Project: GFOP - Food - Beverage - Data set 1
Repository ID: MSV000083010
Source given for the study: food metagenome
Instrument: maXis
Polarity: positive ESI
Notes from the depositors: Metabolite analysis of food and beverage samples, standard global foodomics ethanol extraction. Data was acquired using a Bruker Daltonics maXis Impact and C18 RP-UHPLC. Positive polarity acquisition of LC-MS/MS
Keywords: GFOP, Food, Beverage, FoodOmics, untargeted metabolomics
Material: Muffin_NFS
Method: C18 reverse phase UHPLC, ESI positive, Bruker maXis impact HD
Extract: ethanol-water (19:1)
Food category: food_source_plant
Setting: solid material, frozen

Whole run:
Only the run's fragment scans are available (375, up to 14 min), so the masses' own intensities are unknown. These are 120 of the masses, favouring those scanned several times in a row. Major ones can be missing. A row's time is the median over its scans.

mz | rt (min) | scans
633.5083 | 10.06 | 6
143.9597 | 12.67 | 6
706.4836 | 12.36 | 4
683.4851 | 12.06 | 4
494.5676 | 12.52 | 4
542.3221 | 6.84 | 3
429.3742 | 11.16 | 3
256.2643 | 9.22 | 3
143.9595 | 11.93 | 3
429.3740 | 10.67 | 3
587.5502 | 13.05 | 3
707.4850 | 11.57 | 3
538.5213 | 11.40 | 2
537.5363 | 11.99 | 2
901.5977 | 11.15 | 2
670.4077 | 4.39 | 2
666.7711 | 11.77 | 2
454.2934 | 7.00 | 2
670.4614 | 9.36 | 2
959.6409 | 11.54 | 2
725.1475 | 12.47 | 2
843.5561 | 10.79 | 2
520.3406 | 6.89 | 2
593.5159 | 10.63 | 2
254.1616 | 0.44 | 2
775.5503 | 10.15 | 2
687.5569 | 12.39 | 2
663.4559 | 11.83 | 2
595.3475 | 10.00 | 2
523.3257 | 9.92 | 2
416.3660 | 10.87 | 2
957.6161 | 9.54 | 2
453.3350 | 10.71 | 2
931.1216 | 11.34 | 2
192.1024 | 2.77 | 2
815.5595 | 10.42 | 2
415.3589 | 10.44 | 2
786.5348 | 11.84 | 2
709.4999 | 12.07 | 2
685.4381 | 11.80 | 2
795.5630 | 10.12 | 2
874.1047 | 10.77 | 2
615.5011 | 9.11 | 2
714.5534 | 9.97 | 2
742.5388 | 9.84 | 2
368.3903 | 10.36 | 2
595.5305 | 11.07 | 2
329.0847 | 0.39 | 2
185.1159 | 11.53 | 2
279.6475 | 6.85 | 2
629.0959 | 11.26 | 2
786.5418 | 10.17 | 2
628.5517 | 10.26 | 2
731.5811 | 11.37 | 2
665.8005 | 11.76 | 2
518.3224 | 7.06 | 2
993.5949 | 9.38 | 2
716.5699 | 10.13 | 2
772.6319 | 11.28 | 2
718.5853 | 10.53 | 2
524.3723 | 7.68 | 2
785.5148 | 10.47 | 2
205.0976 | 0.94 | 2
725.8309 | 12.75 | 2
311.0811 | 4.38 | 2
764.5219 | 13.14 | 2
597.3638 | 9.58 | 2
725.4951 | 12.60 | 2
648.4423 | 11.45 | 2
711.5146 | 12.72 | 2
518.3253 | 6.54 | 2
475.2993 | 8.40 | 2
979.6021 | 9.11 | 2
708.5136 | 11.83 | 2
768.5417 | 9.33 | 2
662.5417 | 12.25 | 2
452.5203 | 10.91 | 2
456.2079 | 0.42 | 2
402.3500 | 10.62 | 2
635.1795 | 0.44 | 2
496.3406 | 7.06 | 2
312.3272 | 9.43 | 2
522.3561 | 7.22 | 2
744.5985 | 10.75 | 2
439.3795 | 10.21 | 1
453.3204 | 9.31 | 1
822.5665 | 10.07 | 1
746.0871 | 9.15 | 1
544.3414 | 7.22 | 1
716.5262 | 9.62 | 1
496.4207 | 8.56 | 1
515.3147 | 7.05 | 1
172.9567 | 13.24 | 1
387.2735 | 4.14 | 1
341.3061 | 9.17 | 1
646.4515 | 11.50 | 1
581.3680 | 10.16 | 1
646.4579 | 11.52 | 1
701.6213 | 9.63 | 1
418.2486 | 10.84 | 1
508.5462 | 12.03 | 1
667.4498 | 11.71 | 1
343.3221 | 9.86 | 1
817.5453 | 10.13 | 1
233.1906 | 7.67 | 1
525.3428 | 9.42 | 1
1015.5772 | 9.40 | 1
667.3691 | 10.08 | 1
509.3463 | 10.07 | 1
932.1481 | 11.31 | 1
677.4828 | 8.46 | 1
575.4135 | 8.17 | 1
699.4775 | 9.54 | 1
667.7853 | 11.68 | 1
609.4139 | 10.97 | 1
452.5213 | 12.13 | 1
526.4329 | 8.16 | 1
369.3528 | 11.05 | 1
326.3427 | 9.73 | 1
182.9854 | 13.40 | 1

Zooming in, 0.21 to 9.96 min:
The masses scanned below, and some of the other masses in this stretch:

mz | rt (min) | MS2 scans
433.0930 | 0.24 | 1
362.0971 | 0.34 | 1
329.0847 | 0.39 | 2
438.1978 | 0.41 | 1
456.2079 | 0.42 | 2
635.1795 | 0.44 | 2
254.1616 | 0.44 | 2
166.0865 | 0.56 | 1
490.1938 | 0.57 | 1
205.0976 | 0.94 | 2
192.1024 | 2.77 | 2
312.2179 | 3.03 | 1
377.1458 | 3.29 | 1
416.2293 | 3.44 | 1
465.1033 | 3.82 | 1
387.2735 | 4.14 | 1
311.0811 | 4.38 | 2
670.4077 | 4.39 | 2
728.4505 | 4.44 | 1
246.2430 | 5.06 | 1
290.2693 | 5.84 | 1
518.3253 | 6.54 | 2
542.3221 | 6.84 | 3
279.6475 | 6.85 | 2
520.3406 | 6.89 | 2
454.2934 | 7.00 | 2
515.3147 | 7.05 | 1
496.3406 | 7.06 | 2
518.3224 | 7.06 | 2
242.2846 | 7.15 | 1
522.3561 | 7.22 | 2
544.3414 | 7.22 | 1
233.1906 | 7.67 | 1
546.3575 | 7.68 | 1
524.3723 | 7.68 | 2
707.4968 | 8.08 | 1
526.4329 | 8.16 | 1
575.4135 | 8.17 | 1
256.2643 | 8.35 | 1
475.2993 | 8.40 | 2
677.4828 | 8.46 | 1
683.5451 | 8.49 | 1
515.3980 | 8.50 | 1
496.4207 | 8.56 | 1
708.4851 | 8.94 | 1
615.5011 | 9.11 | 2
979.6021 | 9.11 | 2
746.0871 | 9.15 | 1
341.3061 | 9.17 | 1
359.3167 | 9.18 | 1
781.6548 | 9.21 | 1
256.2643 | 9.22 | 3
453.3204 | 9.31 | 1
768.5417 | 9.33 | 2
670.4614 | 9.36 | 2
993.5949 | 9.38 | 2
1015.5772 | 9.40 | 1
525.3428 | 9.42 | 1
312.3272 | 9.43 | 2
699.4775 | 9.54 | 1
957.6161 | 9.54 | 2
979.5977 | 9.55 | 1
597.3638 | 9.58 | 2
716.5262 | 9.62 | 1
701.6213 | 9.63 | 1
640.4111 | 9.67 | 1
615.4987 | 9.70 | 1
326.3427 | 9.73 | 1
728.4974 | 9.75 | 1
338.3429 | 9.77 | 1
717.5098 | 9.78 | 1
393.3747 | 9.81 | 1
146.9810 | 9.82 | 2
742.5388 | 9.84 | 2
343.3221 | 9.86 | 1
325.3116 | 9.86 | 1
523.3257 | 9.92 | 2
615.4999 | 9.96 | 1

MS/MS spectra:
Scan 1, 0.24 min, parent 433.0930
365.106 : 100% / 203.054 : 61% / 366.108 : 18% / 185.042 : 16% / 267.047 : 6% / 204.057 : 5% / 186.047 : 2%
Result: Ranked ion formulas (unconfirmed): C19H22NaO8S+ 0.28.

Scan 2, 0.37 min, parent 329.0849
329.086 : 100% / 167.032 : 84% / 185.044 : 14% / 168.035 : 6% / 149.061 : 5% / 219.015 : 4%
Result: C12H18NaO9+; most likely C12H18O9 as [M+Na]+. No structure assigned.
Peak assignments: 149.061 = C9H9O2+ | 167.032 = C6H8NaO4+ | 185.044 = C6H10NaO5+ | 219.015 = C7H7O8+ | 329.086 = precursor

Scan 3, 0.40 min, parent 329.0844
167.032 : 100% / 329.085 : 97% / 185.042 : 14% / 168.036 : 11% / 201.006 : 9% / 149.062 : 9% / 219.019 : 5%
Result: Best ion formula, uncertain: C12H18NaO9+. Another ion of the same compound would help confirm this.
Peak assignments: 167.032 = C6H8NaO4+ | 185.042 = C6H10NaO5+ | 329.085 = precursor

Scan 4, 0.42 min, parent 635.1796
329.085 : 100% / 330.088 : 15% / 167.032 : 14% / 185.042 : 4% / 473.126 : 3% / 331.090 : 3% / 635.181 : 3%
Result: Elutes with scan 2, and the two masses fit one molecule, C12H18O9, as [M+Na]+ there and [2M+Na]+ here. The ion is then C24H36NaO18+.
Peak assignments: 167.032 = C6H8NaO4+ | 329.085 = C12H18NaO9+ | 635.181 = precursor

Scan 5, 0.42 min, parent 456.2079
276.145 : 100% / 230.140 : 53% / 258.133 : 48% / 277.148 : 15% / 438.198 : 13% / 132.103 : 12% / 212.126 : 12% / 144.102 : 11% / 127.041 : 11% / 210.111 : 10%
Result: C18H34NO12+; most likely C18H33NO12 as [M+H]+. No structure assigned.
Structure candidates for C18H33NO12 [M+H]+, most likely first: 0.23 CC(C)CC(NCC1(O)OCC(O)C(OC2OC(CO)C(O)C(O)C2O)C1O)C(=O)O | 0.13 CC(C)CC(NCC1(O)OC(CO)C(OC2OC(CO)C(O)C(O)C2O)C1O)C(=O)O | 0.64 not listed
Peak assignments: 132.103 = C6H14NO2+ | 144.102 = C7H14NO2+ | 230.140 = C11H20NO4+ | 276.145 = C12H22NO6+ | 438.198 = C18H32NO11+

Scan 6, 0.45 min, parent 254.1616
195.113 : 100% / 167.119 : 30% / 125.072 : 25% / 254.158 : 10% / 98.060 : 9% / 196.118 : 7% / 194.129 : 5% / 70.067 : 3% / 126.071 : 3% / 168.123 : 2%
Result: Tentatively Verpacamide A, NC(N)=NCCCC1NC(=O)C2CCCN2C1=O or a related isomer (C11H19N5O2, [M+H]+).
Peak assignments: 98.060 = C5H8NO+ | 125.072 = C6H9N2O+ | 167.119 = C9H15N2O+ | 194.129 = C10H16N3O+ | 195.113 = C10H15N2O2+

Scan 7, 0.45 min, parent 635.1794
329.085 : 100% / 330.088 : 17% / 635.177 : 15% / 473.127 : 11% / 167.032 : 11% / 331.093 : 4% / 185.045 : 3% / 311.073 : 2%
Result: Elutes with scan 2, and the two masses fit one molecule, C12H18O9, as [M+Na]+ there and [2M+Na]+ here. The ion is then C24H36NaO18+.
Peak assignments: 167.032 = C6H8NaO4+ | 329.085 = C12H18NaO9+ | 473.127 = C18H26NaO13+ | 635.177 = precursor

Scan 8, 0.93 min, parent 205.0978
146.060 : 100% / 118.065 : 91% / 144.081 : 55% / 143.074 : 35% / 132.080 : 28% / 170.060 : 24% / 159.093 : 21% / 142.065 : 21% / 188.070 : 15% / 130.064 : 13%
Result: Level 2: Tryptophan | C11H12N2O2 | [M+H]+ | [nH]1cc(CC(N)C(=O)O)c2ccccc12.
Peak assignments: 118.065 = C8H8N+ (piece *c1c[nH]c2ccccc12) | 142.065 = C10H8N+ | 143.074 = C10H9N+• | 144.081 = C10H10N+ | 146.060 = C9H8NO+ | 159.093 = C10H11N2+ tryptophan immonium | 170.060 = C11H8NO+

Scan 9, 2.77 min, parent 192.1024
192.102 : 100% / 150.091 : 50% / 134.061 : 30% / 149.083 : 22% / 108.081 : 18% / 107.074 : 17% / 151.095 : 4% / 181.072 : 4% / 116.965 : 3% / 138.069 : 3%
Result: Composition C11H14NO2+; not identified further.
Peak assignments: 107.074 = C7H9N+• | 108.081 = C7H10N+ | 134.061 = C8H8NO+ | 149.083 = C9H11NO+• | 192.102 = precursor

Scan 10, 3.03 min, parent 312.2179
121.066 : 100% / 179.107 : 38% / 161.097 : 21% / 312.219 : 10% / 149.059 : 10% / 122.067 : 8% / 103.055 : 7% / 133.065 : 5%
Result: Best ion formula, uncertain: C17H30NO4+.
Peak assignments: 103.055 = C8H7+ | 121.066 = C8H9O+ | 133.065 = C9H9O+ | 149.059 = C9H9O2+ | 161.097 = C11H13O+ | 179.107 = C11H15O2+ | 312.219 = precursor

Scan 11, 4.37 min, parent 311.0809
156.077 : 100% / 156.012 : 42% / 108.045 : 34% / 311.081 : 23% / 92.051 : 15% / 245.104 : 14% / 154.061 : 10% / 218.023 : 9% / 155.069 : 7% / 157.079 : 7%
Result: [M+H]+ of C12H14N4O4S, probably Sulfadimethoxine, COc1cc(NS(=O)(=O)c2ccc(N)cc2)nc(OC)n1.
Structure candidates for C12H14N4O4S [M+H]+, most likely first: 0.79 Sulfadimethoxine, COc1cc(NS(=O)(=O)c2ccc(N)cc2)nc(OC)n1 | 0.09 sulphamoprine, COc1cc(OC)nc(NS(=O)(=O)c2ccc(N)cc2)n1 | 0.05 Sulfadoxine, COc1ncnc(NS(=O)(=O)c2ccc(N)cc2)c1OC | 0.07 not listed
Peak assignments: 92.051 = C6H6N+ (piece *c1ccc(N)cc1) | 108.045 = C6H6NO+ | 154.061 = C6H8N3O2+ (piece *Nc1cc(OC)nc(OC)n1) | 156.012 = C6H6NO2S+ (piece *S(=O)(=O)c1ccc(N)cc1) | 156.077 = C6H10N3O2+ (piece *Nc1cc(OC)nc(OC)n1) | 218.023 = C6H8N3O4S+ (piece *S(=O)(=O)Nc1cc(OC)nc(OC)n1) | 245.104 = C12H13N4O2+ | 311.081 = precursor

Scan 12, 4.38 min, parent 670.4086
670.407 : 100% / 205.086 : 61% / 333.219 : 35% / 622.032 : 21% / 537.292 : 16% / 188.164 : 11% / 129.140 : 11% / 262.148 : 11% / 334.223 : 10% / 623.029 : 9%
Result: Best ion formula, uncertain: C37H56N3O8+.
Peak assignments: 205.086 = C12H13O3+ | 262.148 = C18H18N2+• | 333.219 = C19H29N2O3+ | 670.407 = precursor

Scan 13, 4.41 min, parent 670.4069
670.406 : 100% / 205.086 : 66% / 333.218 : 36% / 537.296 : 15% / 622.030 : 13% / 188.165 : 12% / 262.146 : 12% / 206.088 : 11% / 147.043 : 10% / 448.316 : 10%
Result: Best ion formula, uncertain: C37H56N3O8+.
Peak assignments: 147.043 = C7H5N3O+• | 188.165 = C10H22NO2+ | 205.086 = C12H13O3+ | 333.218 = C19H29N2O3+ | 537.296 = C31H41N2O6+ | 670.406 = precursor

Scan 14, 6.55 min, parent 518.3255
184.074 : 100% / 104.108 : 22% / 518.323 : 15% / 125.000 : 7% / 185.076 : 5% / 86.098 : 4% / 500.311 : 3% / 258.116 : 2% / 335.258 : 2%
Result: [M+H]+ of LPC 18:3, C26H48NO7P (rule-based lipid annotation). The chain is known only by its carbons and double bonds.
Peak assignments: 104.108 = C5H14NO+ | 125.000 = C2H6O4P+ | 184.074 = C5H15NO4P+ | 518.323 = precursor

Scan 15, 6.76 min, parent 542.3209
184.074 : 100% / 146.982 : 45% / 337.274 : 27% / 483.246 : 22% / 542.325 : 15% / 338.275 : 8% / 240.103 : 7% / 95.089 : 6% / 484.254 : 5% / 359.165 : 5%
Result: Best ion formula, uncertain: C26H50NNaO7P+.
Peak assignments: 146.982 = C2H5NaO4P+ | 240.103 = C15H14NO2+ | 337.274 = C21H37O3+ | 542.325 = precursor

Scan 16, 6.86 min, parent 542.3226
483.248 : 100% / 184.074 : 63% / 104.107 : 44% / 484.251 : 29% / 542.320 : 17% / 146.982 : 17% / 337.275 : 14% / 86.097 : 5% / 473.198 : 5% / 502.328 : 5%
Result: Probably LPC 18:2, C26H50NO7P, as [M+Na]+.
Peak assignments: 86.097 = C5H12N+ | 104.107 = C5H14NO+ | 146.982 = C2H5NaO4P+ | 337.275 = C21H37O3+ | 483.248 = C23H41NaO7P+

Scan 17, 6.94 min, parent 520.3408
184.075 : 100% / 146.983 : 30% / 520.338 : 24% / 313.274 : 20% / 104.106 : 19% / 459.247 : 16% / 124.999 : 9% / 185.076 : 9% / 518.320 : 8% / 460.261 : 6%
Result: Elutes with scan 16, and together they fit one molecule, C26H50NO7P, as [M+Na]+ there and [M+H]+ here. Tentatively the lipid LPC 18:2 (C26H50NO7P, [M+H]+).
Peak assignments: 104.106 = C5H14NO+ | 184.075 = C5H15NO4P+ | 313.274 = C19H37O3+ | 520.338 = precursor

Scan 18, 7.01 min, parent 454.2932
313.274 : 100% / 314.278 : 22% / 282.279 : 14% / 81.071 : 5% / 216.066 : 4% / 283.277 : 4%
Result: Level 3: LPE 16:0 | C21H44NO7P | [M+H]+.
Peak assignments: 282.279 = C18H36NO+ | 313.274 = C19H37O3+

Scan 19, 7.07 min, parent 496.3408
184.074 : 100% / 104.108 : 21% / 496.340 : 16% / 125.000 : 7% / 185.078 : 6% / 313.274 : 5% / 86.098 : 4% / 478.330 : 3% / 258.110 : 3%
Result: lysophosphatidylcholine; LPC 16:0; C24H50NO7P; [M+H]+. The spectrum gives chain length, not branching or attachment site.
Peak assignments: 86.098 = C5H12N+ | 104.108 = C5H14NO+ | 125.000 = C2H6O4P+ | 184.074 = C5H15NO4P+ | 313.274 = C19H37O3+ | 496.340 = precursor

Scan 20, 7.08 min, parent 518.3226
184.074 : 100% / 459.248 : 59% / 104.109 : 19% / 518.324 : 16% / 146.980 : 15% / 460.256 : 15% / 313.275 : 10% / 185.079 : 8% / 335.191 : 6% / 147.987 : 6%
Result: Comes out with scan 19, and together they fit one molecule, C24H50NO7P, as [M+H]+ there and [M+Na]+ here. That would make the ion C24H50NNaO7P+.

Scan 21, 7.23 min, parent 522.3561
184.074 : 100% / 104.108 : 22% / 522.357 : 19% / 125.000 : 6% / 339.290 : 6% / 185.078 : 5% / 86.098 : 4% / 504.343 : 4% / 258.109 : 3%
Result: Level 3: LPC 18:1 | C26H52NO7P | [M+H]+.
Peak assignments: 104.108 = C5H14NO+ | 125.000 = C2H6O4P+ | 184.074 = C5H15NO4P+ | 339.290 = C21H39O3+ | 522.357 = precursor

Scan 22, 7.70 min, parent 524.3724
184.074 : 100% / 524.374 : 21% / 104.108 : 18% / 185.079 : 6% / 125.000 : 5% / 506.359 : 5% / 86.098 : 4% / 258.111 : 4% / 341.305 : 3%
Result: lysophosphatidylcholine; LPC 18:0; C26H54NO7P; [M+H]+.
Peak assignments: 86.098 = C5H12N+ | 104.108 = C5H14NO+ | 125.000 = C2H6O4P+ | 184.074 = C5H15NO4P+ | 524.374 = precursor

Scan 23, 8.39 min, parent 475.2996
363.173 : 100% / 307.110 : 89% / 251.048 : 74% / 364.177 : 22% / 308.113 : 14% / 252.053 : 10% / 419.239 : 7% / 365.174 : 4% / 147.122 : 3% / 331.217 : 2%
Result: C28H44O4P+; most likely C28H43O4P as [M+H]+. No structure assigned.
Peak assignments: 251.048 = C12H12O4P+ | 307.110 = C16H20O4P+ | 363.173 = C20H28O4P+

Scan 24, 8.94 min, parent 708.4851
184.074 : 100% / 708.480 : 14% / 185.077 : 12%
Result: Composition C36H71NO10P+; not identified further. Likely class: Glycerophospholipids.
Peak assignments: 184.074 = C5H15NO4P+ | 708.480 = precursor

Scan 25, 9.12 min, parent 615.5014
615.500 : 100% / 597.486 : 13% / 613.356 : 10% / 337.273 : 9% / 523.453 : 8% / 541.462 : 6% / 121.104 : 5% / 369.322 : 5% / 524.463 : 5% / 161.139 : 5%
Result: Composition C39H67O5+; not identified further. A better scan would help confirm this.

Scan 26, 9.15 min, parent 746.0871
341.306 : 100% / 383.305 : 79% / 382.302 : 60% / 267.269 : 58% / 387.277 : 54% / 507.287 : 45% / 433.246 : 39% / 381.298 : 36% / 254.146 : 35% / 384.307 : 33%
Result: No annotation.

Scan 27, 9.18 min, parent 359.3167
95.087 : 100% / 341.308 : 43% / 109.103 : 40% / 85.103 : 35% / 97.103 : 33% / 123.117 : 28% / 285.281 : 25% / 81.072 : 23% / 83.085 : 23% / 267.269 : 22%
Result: Best ion formula, uncertain: C21H43O4+. Another ion of the same compound would help confirm this.
Peak assignments: 83.085 = C6H11+ | 95.087 = C7H11+ | 123.117 = C9H15+ | 267.269 = C18H35O+ | 285.281 = C18H37O2+ | 341.308 = C21H41O3+

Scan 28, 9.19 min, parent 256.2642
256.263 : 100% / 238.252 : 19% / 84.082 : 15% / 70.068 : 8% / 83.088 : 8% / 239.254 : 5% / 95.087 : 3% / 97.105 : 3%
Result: Composition C16H34NO+; not identified further. A better scan would help confirm this.

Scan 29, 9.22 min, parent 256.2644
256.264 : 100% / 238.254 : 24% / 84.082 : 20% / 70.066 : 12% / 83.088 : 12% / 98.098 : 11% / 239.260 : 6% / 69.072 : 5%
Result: C16H34NO+; most likely C16H33NO as [M+H]+. No structure assigned. A better scan would help confirm this.
Peak assignments: 84.082 = C5H10N+ | 98.098 = C6H12N+ | 238.254 = C16H32N+ | 256.264 = precursor

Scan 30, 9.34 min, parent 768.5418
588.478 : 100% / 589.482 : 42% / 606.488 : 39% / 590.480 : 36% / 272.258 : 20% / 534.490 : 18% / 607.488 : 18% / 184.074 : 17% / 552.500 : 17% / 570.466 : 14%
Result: Mass differences fit C6H10O5 to 606.488, C6H12O6 to 588.478.

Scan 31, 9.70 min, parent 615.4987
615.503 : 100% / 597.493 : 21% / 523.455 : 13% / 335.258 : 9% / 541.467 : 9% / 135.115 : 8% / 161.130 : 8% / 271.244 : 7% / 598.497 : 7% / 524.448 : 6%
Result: Best ion formula, uncertain: C39H67O5+.

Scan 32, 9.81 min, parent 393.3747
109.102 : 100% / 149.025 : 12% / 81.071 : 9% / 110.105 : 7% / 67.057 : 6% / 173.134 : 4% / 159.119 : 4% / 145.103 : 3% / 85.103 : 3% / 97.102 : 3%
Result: Small ions: 109.102 C8H13+. Ranked ion formulas (unconfirmed): C26H49O2+ 0.38.

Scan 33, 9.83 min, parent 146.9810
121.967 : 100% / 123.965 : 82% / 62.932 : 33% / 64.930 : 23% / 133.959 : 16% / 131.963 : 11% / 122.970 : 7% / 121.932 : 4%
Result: Likely inorganic or metal-containing ion.

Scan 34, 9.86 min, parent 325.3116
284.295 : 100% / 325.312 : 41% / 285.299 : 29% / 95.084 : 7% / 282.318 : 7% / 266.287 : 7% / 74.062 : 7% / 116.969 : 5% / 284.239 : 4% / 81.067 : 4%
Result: Best ion formula, uncertain: C21H41O2+. Another ion of the same compound would help confirm this. Much of the strong signal is not assigned to this ion.

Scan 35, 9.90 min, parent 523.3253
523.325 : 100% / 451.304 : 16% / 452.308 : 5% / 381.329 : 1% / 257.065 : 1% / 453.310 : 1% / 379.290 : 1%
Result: C27H48NaO8+; most likely C27H48O8 as [M+Na]+. No structure assigned.
Peak assignments: 257.065 = C9H14NaO7+ | 451.304 = C24H44NaO6+ | 523.325 = precursor

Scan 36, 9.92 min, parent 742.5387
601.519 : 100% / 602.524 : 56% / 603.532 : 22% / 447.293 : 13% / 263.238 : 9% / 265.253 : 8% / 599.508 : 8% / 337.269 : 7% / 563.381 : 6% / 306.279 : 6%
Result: Lipid: PE 36:3 (C41H76NO8P, [M+H]+).
Peak assignments: 263.238 = C18H31O+ | 599.508 = C39H67O4+ | 601.519 = C39H69O4+

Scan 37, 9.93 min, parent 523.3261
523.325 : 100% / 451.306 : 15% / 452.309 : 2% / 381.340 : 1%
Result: C27H48NaO8+; most likely C27H48O8 as [M+Na]+. No structure assigned. A better scan would help confirm this.

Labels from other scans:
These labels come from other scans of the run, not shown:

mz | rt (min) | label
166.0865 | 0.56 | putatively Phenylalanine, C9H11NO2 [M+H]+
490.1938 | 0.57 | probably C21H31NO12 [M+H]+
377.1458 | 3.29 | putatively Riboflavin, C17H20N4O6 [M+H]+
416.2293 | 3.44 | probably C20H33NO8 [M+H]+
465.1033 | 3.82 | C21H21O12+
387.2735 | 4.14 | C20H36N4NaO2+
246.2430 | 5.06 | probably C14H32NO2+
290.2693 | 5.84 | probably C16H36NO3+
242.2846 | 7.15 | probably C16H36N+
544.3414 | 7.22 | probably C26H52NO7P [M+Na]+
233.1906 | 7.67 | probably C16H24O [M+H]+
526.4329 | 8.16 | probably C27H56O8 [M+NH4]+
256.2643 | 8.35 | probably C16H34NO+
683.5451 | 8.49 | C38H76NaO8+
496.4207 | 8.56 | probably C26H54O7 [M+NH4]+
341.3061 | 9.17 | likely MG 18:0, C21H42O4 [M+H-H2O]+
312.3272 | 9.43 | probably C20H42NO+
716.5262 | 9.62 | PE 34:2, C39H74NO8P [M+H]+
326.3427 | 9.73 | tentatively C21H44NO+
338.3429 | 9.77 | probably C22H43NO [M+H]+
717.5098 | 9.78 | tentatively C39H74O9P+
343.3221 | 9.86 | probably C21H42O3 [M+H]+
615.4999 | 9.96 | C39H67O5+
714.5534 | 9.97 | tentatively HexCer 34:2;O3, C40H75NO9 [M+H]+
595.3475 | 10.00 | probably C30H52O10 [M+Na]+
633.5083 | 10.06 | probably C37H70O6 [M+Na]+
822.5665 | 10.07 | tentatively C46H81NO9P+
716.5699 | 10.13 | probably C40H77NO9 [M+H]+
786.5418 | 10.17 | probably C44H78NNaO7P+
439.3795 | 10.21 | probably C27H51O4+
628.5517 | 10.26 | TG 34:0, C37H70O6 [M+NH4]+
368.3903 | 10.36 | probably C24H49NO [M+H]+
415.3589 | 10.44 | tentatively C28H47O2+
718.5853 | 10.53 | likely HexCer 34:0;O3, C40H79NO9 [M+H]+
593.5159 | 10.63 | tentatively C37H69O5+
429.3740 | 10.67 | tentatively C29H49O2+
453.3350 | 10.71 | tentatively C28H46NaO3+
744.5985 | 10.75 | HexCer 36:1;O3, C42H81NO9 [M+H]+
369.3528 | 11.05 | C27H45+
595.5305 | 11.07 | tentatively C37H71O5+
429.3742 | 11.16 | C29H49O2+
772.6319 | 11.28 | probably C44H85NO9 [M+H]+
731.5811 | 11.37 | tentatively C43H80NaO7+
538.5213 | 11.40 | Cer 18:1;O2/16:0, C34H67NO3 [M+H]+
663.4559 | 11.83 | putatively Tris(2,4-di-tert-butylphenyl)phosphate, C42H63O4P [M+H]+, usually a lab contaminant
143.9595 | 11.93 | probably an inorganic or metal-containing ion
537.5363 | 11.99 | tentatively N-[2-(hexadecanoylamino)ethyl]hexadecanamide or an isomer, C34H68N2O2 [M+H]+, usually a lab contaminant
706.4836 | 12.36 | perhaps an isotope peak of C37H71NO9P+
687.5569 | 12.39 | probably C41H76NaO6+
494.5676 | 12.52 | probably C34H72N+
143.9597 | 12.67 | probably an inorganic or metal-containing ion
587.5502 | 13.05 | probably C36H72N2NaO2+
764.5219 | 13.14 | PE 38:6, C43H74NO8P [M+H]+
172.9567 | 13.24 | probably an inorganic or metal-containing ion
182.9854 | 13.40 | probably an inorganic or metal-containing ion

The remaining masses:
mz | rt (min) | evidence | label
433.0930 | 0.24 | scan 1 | unknown
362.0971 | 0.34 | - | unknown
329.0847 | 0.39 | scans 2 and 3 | probably C12H18O9 [M+Na]+
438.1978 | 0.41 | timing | probably [M+H-H2O]+ of the molecule that gives 456.2079 (C18H33NO12)
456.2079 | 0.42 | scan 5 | probably C18H33NO12 [M+H]+
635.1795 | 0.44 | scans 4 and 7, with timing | probably [2M+Na]+ of the molecule that gives 329.0847 (C12H18O9)
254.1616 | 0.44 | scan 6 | tentatively Verpacamide A or an isomer, C11H19N5O2 [M+H]+
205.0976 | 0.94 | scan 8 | putatively Tryptophan, C11H12N2O2 [M+H]+
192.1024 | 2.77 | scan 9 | C11H14NO2+
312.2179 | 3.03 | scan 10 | tentatively C17H30NO4+
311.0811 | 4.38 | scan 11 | likely Sulfadimethoxine, C12H14N4O4S [M+H]+, often an added standard
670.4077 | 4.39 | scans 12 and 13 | tentatively C37H56N3O8+
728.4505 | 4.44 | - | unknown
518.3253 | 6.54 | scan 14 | LPC 18:3, C26H48NO7P [M+H]+
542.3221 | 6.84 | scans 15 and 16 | likely LPC 18:2, C26H50NO7P [M+Na]+
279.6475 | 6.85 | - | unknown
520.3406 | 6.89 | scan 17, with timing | probably [M+H]+ of the molecule that gives 542.3221 (likely LPC 18:2)
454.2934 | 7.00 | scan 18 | LPE 16:0, C21H44NO7P [M+H]+
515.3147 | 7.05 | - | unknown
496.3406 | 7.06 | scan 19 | LPC 16:0, C24H50NO7P [M+H]+
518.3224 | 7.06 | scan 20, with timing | probably [M+Na]+ of the molecule that gives 496.3406 (LPC 16:0)
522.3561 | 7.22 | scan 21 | LPC 18:1, C26H52NO7P [M+H]+
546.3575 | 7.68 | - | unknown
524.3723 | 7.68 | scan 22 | LPC 18:0, C26H54NO7P [M+H]+
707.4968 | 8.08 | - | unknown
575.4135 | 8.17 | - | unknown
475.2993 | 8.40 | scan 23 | probably C28H43O4P [M+H]+
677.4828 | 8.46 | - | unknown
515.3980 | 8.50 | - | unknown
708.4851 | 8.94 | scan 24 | C36H71NO10P+
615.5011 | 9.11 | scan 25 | probably C39H67O5+
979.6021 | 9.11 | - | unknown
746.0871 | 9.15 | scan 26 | unknown
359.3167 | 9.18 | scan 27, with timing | probably [M+H]+ of the molecule that gives 341.3061 (likely MG 18:0)
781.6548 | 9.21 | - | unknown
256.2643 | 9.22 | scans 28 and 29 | probably C16H33NO [M+H]+
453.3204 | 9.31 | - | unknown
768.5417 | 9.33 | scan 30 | unknown
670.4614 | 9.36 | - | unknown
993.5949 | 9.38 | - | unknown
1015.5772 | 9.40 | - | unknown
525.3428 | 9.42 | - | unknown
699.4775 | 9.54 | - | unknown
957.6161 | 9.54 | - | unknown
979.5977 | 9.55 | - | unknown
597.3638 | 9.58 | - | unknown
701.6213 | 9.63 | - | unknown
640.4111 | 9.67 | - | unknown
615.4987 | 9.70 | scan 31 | tentatively C39H67O5+
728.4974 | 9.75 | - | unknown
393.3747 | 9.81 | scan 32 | unknown
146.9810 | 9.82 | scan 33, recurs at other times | probably an inorganic or metal-containing ion (perhaps background, or a peak's tail)
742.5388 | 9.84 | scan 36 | PE 36:3, C41H76NO8P [M+H]+
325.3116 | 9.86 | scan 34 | tentatively C21H41O2+ (the spectrum may be mixed)
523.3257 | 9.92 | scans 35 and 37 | probably C27H48O8 [M+Na]+
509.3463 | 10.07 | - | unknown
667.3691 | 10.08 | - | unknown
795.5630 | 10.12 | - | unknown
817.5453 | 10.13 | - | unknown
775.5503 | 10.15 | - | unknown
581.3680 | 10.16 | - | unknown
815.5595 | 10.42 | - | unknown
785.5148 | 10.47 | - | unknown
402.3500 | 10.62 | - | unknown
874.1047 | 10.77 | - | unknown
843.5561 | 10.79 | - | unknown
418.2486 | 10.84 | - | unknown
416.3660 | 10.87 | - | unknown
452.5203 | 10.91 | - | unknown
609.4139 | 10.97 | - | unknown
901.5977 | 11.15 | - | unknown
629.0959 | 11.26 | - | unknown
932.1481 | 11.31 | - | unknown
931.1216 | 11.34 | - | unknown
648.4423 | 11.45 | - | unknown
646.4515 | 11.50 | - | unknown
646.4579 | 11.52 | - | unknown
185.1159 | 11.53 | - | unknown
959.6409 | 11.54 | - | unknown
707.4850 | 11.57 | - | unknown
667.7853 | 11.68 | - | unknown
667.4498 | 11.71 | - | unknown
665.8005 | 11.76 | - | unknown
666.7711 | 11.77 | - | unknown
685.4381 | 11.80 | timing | probably [M+Na]+ of the molecule that gives 663.4559 (putatively Tris(2,4-di-tert-butylphenyl)phosphate), usually a lab contaminant
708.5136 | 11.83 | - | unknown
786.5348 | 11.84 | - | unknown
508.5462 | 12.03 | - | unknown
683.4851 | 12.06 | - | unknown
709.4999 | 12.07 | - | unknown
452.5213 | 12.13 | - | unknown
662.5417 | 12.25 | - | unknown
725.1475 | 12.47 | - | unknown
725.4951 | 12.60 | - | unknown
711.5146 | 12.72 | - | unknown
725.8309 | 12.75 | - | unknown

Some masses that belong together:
- At 0.39 min, 2 masses probably come from one molecule, C12H18O9: 329.0847 [M+Na]+ and 635.1795 [2M+Na]+.
- At 0.42 min, 2 masses probably come from one molecule, C18H33NO12: 456.2079 [M+H]+ and 438.1978 [M+H-H2O]+.
- At 6.84 min, 2 masses probably come from one molecule, likely LPC 18:2 (C26H50NO7P): 542.3221 [M+Na]+ and 520.3406 [M+H]+.
- At 7.06 min, 2 masses probably come from one molecule, LPC 16:0 (C24H50NO7P): 496.3406 [M+H]+ and 518.3224 [M+Na]+.
- At 9.17 min, 2 masses probably come from one molecule, likely MG 18:0 (C21H42O4): 341.3061 [M+H-H2O]+ and 359.3167 [M+H]+.
- At 11.83 min, 2 masses probably come from one molecule, putatively Tris(2,4-di-tert-butylphenyl)phosphate (C42H63O4P), usually a lab contaminant: 663.4559 [M+H]+ and 685.4381 [M+Na]+.